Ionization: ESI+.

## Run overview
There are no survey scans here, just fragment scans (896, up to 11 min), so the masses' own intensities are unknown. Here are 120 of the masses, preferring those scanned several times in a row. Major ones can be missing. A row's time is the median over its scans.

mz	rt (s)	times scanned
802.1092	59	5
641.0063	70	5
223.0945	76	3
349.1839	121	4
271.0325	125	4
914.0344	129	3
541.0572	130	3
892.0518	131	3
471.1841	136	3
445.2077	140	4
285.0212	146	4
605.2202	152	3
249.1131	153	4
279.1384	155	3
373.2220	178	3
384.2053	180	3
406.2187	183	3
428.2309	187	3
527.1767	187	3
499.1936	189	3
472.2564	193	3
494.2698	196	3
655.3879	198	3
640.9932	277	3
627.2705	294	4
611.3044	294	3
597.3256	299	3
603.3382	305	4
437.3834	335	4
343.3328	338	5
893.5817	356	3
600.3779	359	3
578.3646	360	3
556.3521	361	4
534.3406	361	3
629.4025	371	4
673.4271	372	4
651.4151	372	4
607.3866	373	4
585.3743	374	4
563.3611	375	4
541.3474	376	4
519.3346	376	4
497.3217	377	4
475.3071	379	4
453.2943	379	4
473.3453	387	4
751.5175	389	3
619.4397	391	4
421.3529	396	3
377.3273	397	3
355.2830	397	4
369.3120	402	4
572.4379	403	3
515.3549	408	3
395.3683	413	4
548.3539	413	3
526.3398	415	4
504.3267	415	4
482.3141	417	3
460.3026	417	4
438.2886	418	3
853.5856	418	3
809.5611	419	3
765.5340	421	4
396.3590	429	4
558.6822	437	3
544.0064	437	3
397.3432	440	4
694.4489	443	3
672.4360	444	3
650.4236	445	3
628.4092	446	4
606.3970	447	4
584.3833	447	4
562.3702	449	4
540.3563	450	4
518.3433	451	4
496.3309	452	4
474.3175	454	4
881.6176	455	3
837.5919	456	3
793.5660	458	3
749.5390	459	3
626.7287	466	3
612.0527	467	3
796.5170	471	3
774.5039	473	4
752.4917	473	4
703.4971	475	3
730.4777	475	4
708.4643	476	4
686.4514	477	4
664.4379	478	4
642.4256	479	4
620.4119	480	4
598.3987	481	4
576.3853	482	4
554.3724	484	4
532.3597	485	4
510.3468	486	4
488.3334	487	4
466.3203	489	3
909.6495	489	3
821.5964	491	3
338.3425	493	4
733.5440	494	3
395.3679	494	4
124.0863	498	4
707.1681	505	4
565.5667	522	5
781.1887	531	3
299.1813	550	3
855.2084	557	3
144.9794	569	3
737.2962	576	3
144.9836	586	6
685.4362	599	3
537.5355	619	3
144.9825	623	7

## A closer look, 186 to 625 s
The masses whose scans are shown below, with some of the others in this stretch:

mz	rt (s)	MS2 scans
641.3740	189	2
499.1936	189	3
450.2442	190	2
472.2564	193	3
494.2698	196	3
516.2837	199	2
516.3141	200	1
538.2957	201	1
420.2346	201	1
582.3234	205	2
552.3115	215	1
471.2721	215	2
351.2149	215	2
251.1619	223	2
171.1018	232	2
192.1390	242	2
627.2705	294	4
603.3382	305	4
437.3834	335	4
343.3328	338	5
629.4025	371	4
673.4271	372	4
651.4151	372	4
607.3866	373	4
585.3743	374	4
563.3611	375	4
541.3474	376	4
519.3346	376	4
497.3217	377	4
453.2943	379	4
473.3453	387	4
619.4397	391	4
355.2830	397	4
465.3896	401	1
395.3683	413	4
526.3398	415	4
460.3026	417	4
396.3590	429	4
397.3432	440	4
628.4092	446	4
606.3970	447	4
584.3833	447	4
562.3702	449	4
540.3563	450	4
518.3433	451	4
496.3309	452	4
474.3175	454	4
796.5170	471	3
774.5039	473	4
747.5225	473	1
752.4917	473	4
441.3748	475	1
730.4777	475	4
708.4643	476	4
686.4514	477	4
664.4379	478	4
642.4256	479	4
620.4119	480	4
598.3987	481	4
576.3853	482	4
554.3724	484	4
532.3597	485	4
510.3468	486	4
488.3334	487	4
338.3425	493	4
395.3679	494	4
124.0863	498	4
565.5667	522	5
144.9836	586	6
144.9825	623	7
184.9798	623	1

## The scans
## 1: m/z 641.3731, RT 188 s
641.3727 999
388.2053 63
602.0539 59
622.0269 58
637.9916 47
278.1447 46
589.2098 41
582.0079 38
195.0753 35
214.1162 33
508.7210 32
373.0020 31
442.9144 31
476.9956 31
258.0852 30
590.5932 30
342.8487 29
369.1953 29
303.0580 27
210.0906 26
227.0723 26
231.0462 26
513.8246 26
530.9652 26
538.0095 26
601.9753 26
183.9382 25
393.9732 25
Tentative composition C28H58NaO14+. This ion alone may not settle the call.

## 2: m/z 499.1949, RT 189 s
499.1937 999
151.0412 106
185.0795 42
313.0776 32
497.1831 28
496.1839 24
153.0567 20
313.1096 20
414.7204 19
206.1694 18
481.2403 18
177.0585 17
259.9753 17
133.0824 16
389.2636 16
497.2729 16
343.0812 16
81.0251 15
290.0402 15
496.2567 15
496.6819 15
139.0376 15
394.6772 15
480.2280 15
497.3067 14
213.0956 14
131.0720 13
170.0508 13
Tentative composition C25H32NaO9+. This scan alone may not settle the call.

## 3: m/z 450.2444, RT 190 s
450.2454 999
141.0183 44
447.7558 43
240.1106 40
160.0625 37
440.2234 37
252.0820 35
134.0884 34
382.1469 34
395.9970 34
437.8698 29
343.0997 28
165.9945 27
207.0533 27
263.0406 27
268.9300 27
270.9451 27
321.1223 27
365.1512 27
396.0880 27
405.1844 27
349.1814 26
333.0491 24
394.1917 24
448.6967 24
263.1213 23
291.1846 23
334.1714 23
Tentative composition C22H37NNaO7+. This ion alone may not settle the call.

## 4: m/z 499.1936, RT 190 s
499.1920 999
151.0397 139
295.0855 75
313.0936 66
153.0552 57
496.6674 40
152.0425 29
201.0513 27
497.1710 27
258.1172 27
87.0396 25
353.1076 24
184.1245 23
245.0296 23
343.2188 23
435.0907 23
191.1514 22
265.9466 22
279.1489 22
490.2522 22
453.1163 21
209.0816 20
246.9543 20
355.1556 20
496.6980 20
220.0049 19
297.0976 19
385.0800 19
Tentative composition C25H32NaO9+. This scan alone may not settle the call.

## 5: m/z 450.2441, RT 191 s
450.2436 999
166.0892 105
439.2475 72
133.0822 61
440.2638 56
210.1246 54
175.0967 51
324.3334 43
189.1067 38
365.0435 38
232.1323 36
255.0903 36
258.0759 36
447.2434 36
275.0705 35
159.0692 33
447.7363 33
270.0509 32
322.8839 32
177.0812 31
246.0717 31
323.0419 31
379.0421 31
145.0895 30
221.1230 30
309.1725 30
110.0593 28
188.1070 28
Tentative composition C22H37NNaO7+. This ion alone may not settle the call.

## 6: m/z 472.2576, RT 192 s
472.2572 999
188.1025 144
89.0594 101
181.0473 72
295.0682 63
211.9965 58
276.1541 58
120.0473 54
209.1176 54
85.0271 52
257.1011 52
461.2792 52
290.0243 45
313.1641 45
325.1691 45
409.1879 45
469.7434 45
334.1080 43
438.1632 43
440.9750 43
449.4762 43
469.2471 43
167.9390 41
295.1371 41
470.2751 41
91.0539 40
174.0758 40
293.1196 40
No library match. Formula: undetermined. Low-mass fragments fit 91.0539 C7H7+, 89.0594 C4H9O2+.

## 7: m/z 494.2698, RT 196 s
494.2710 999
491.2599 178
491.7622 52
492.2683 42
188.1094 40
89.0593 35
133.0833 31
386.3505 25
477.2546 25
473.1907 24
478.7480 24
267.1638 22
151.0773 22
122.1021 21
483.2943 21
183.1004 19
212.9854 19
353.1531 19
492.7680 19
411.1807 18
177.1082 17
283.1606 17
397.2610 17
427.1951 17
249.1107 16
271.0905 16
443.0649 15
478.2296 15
Tentative composition C24H41NNaO8+. This ion alone may not settle the call.

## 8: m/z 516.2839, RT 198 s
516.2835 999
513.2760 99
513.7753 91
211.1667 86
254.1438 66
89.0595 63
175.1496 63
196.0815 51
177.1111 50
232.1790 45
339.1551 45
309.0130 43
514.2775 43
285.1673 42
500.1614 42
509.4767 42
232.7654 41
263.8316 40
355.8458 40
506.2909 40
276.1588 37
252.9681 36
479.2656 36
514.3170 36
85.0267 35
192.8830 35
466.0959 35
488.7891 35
Tentative composition C22H46NO10S+. This scan alone may not settle the call.

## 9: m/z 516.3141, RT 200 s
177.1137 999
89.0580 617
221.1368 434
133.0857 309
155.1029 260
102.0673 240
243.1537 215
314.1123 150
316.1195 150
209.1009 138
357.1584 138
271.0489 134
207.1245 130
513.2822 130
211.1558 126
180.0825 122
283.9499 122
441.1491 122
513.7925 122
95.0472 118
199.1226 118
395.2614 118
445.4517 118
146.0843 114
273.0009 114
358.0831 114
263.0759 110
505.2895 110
Tentative composition C26H46NO9+. This scan alone may not settle the call.

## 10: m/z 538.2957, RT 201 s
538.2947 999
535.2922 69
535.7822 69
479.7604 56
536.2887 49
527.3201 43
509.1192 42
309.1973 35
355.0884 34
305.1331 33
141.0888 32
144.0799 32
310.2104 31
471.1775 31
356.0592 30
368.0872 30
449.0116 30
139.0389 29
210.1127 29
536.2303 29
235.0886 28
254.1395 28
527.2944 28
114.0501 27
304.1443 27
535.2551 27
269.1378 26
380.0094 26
Tentative composition C26H45NNaO9+. This ion alone may not settle the call.

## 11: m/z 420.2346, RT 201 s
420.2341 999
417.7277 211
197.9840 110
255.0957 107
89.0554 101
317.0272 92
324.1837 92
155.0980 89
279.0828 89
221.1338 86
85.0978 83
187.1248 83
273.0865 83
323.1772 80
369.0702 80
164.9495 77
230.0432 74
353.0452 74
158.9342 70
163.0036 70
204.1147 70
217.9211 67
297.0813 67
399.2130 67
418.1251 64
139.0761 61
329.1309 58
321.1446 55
Tentative composition C21H35NNaO6+. This ion alone may not settle the call.

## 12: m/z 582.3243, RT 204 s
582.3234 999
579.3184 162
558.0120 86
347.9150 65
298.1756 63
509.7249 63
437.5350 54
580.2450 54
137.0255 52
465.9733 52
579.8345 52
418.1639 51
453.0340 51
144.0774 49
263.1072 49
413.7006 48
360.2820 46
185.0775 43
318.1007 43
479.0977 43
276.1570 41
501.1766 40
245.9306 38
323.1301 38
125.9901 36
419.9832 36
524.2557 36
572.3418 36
Tentative composition C28H49NNaO10+. This ion alone may not settle the call.

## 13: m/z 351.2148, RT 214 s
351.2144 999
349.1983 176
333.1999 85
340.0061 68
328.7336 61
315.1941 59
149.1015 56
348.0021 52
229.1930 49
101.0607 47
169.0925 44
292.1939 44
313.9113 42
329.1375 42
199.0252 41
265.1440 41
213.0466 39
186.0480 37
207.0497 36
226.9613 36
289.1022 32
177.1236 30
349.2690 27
Tentative composition C20H31O5+. This scan alone may not settle the call.

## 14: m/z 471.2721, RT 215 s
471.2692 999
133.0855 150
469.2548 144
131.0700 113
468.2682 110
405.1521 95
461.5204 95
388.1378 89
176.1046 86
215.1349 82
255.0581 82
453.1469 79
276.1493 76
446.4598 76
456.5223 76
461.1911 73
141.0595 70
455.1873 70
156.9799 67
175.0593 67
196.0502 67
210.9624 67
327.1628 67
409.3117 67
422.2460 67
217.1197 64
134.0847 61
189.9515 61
Tentative composition C26H40NaO6+.

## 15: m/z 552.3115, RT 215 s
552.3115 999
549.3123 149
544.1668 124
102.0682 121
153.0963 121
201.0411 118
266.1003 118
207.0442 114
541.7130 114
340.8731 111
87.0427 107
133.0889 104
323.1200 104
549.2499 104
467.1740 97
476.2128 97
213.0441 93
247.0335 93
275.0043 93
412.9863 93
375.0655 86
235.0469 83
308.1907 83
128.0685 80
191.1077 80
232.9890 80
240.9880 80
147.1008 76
Tentative composition C27H47NNaO9+. This ion alone may not settle the call.

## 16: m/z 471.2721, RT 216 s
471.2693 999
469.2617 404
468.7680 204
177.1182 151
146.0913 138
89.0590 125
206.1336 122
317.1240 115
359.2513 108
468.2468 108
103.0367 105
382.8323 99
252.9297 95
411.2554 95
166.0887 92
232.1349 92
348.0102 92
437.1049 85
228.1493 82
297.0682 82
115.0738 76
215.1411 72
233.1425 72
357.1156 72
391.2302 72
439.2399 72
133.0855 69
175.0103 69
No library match. Formula: undetermined. Low-mass fragments fit 133.0855 C6H13O3+, 89.0590 C4H9O2+.

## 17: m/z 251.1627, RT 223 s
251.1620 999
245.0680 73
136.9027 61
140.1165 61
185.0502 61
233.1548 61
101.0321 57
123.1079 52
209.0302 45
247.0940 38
Tentative composition C13H24NaO3+. This scan alone may not settle the call.

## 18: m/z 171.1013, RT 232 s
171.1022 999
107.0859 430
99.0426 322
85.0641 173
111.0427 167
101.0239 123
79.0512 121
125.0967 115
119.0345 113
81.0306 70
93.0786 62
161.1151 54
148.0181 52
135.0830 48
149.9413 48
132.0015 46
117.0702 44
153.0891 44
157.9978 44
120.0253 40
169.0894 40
Ion formula C9H15O3+; adduct and structure open. This scan alone may not settle the call.

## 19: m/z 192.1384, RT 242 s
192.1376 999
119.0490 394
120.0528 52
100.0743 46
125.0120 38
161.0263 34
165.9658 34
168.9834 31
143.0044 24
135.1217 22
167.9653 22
Ion formula C12H18NO+; adduct and structure open. Likely class: Benzene and substituted derivatives. This scan alone may not settle the call.
Annotated peaks: 192.1376 = precursor; 119.0490 = C8H7O+ loss of C4H11N

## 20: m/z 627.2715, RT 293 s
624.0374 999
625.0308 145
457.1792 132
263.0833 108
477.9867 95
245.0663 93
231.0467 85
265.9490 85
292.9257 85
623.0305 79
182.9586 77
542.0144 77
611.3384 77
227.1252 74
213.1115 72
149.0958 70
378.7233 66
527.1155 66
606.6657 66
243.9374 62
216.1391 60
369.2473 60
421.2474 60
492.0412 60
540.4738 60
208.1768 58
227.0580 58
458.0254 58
Tentative composition C36H39N2O8+. This ion alone may not settle the call. Much of the strong signal is not assigned to this ion.

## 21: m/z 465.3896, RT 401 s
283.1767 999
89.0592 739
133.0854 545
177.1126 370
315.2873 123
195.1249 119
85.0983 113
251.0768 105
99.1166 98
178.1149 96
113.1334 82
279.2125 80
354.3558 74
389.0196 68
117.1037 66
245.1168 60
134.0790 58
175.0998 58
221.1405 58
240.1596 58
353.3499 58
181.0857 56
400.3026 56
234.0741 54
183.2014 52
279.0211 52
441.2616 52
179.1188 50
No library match. Formula: undetermined. Low-mass fragments fit 99.1166 C7H15+, 89.0592 C4H9O2+.

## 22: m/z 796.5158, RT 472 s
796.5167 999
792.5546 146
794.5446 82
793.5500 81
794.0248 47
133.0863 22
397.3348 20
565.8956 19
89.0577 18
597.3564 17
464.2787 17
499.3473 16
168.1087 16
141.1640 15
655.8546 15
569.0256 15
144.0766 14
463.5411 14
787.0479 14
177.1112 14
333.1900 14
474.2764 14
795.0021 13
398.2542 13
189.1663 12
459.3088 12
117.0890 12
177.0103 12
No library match. Formula: undetermined. Low-mass fragments fit 144.0766 C5H10N3O2+, 141.1640 C10H21+, 133.0863 C6H13O3+.

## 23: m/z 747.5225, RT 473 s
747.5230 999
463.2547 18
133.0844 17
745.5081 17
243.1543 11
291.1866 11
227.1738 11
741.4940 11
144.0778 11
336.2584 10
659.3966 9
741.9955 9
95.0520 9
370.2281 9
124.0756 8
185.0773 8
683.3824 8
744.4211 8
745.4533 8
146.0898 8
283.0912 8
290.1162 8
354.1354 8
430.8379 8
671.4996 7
Tentative composition C38H76NaO12+. This scan alone may not settle the call.

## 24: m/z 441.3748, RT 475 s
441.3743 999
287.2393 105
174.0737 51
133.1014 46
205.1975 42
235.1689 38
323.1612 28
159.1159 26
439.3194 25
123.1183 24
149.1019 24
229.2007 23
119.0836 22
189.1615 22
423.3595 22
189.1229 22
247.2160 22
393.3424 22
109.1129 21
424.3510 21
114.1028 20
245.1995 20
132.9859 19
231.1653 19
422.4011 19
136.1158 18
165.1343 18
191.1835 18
Tentative composition C30H49O2+. This scan alone may not settle the call.

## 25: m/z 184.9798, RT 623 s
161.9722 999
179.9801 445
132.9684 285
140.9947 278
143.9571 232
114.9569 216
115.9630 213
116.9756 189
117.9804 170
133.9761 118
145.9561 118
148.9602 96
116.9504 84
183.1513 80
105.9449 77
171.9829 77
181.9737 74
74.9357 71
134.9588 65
Reads as inorganic or metal-containing ion.

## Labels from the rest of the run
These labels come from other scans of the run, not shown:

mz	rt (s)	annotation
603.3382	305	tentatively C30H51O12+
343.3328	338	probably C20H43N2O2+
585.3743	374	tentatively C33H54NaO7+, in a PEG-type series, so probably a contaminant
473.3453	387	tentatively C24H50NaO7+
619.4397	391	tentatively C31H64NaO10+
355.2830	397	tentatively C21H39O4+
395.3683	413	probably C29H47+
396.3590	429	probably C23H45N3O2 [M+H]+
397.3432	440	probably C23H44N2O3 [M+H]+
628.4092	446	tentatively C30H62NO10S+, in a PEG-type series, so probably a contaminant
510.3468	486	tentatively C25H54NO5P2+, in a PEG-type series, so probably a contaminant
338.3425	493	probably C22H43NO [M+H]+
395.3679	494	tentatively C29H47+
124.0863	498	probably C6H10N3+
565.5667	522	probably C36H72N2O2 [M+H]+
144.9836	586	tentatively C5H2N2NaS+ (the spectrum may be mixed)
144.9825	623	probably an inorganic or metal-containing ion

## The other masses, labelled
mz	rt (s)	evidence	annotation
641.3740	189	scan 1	tentatively C28H58NaO14+
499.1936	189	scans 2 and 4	tentatively C25H32NaO9+
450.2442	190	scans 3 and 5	tentatively C22H37NNaO7+, in a PEG-type series, so probably a contaminant
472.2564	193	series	likely an ethoxylated polymer, one of a series 44.026 Da apart in neutral mass
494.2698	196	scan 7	tentatively C24H41NNaO8+, in a PEG-type series, so probably a contaminant
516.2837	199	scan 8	tentatively C22H46NO10S+, in a PEG-type series, so probably a contaminant
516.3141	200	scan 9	tentatively C26H46NO9+
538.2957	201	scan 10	tentatively C26H45NNaO9+, in a PEG-type series, so probably a contaminant
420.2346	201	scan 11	tentatively C21H35NNaO6+, in a PEG-type series, so probably a contaminant
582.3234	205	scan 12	tentatively C28H49NNaO10+, in a PEG-type series, so probably a contaminant
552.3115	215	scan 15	tentatively C27H47NNaO9+
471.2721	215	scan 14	tentatively C26H40NaO6+
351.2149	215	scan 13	tentatively C20H31O5+
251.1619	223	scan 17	tentatively C13H24NaO3+
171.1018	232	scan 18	probably C9H15O3+
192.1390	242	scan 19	probably C12H18NO+
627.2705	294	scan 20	tentatively C36H39N2O8+ (the spectrum may be mixed)
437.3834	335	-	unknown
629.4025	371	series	likely an ethoxylated polymer, one of a series 44.026 Da apart in neutral mass
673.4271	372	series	likely an ethoxylated polymer, one of a series 44.026 Da apart in neutral mass
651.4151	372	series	likely an ethoxylated polymer, one of a series 44.026 Da apart in neutral mass
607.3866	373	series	likely an ethoxylated polymer, one of a series 44.026 Da apart in neutral mass
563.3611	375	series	likely an ethoxylated polymer, one of a series 44.026 Da apart in neutral mass
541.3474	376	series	likely an ethoxylated polymer, one of a series 44.026 Da apart in neutral mass
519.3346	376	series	likely an ethoxylated polymer, one of a series 44.026 Da apart in neutral mass
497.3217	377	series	likely an ethoxylated polymer, one of a series 44.026 Da apart in neutral mass
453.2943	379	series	likely an ethoxylated polymer, one of a series 44.026 Da apart in neutral mass
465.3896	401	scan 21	unknown
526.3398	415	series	likely an ethoxylated polymer, one of a series 44.026 Da apart in neutral mass
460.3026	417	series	likely an ethoxylated polymer, one of a series 44.026 Da apart in neutral mass
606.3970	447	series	likely an ethoxylated polymer, one of a series 44.026 Da apart in neutral mass
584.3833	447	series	likely an ethoxylated polymer, one of a series 44.026 Da apart in neutral mass
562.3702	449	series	likely an ethoxylated polymer, one of a series 44.026 Da apart in neutral mass
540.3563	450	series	likely an ethoxylated polymer, one of a series 44.026 Da apart in neutral mass
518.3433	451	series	likely an ethoxylated polymer, one of a series 44.026 Da apart in neutral mass
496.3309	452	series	likely an ethoxylated polymer, one of a series 44.026 Da apart in neutral mass
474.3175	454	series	likely an ethoxylated polymer, one of a series 44.026 Da apart in neutral mass
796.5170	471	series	likely an ethoxylated polymer, one of a series 44.026 Da apart in neutral mass
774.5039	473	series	likely an ethoxylated polymer, one of a series 44.026 Da apart in neutral mass
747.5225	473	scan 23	tentatively C38H76NaO12+
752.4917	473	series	likely an ethoxylated polymer, one of a series 44.026 Da apart in neutral mass
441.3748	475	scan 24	tentatively C30H49O2+
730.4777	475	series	likely an ethoxylated polymer, one of a series 44.026 Da apart in neutral mass
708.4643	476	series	likely an ethoxylated polymer, one of a series 44.026 Da apart in neutral mass
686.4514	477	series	likely an ethoxylated polymer, one of a series 44.026 Da apart in neutral mass
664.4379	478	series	likely an ethoxylated polymer, one of a series 44.026 Da apart in neutral mass
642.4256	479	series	likely an ethoxylated polymer, one of a series 44.026 Da apart in neutral mass
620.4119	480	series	likely an ethoxylated polymer, one of a series 44.026 Da apart in neutral mass
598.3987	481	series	likely an ethoxylated polymer, one of a series 44.026 Da apart in neutral mass
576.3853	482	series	likely an ethoxylated polymer, one of a series 44.026 Da apart in neutral mass
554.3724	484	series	likely an ethoxylated polymer, one of a series 44.026 Da apart in neutral mass
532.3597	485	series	likely an ethoxylated polymer, one of a series 44.026 Da apart in neutral mass
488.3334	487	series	likely an ethoxylated polymer, one of a series 44.026 Da apart in neutral mass
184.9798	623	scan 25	probably an inorganic or metal-containing ion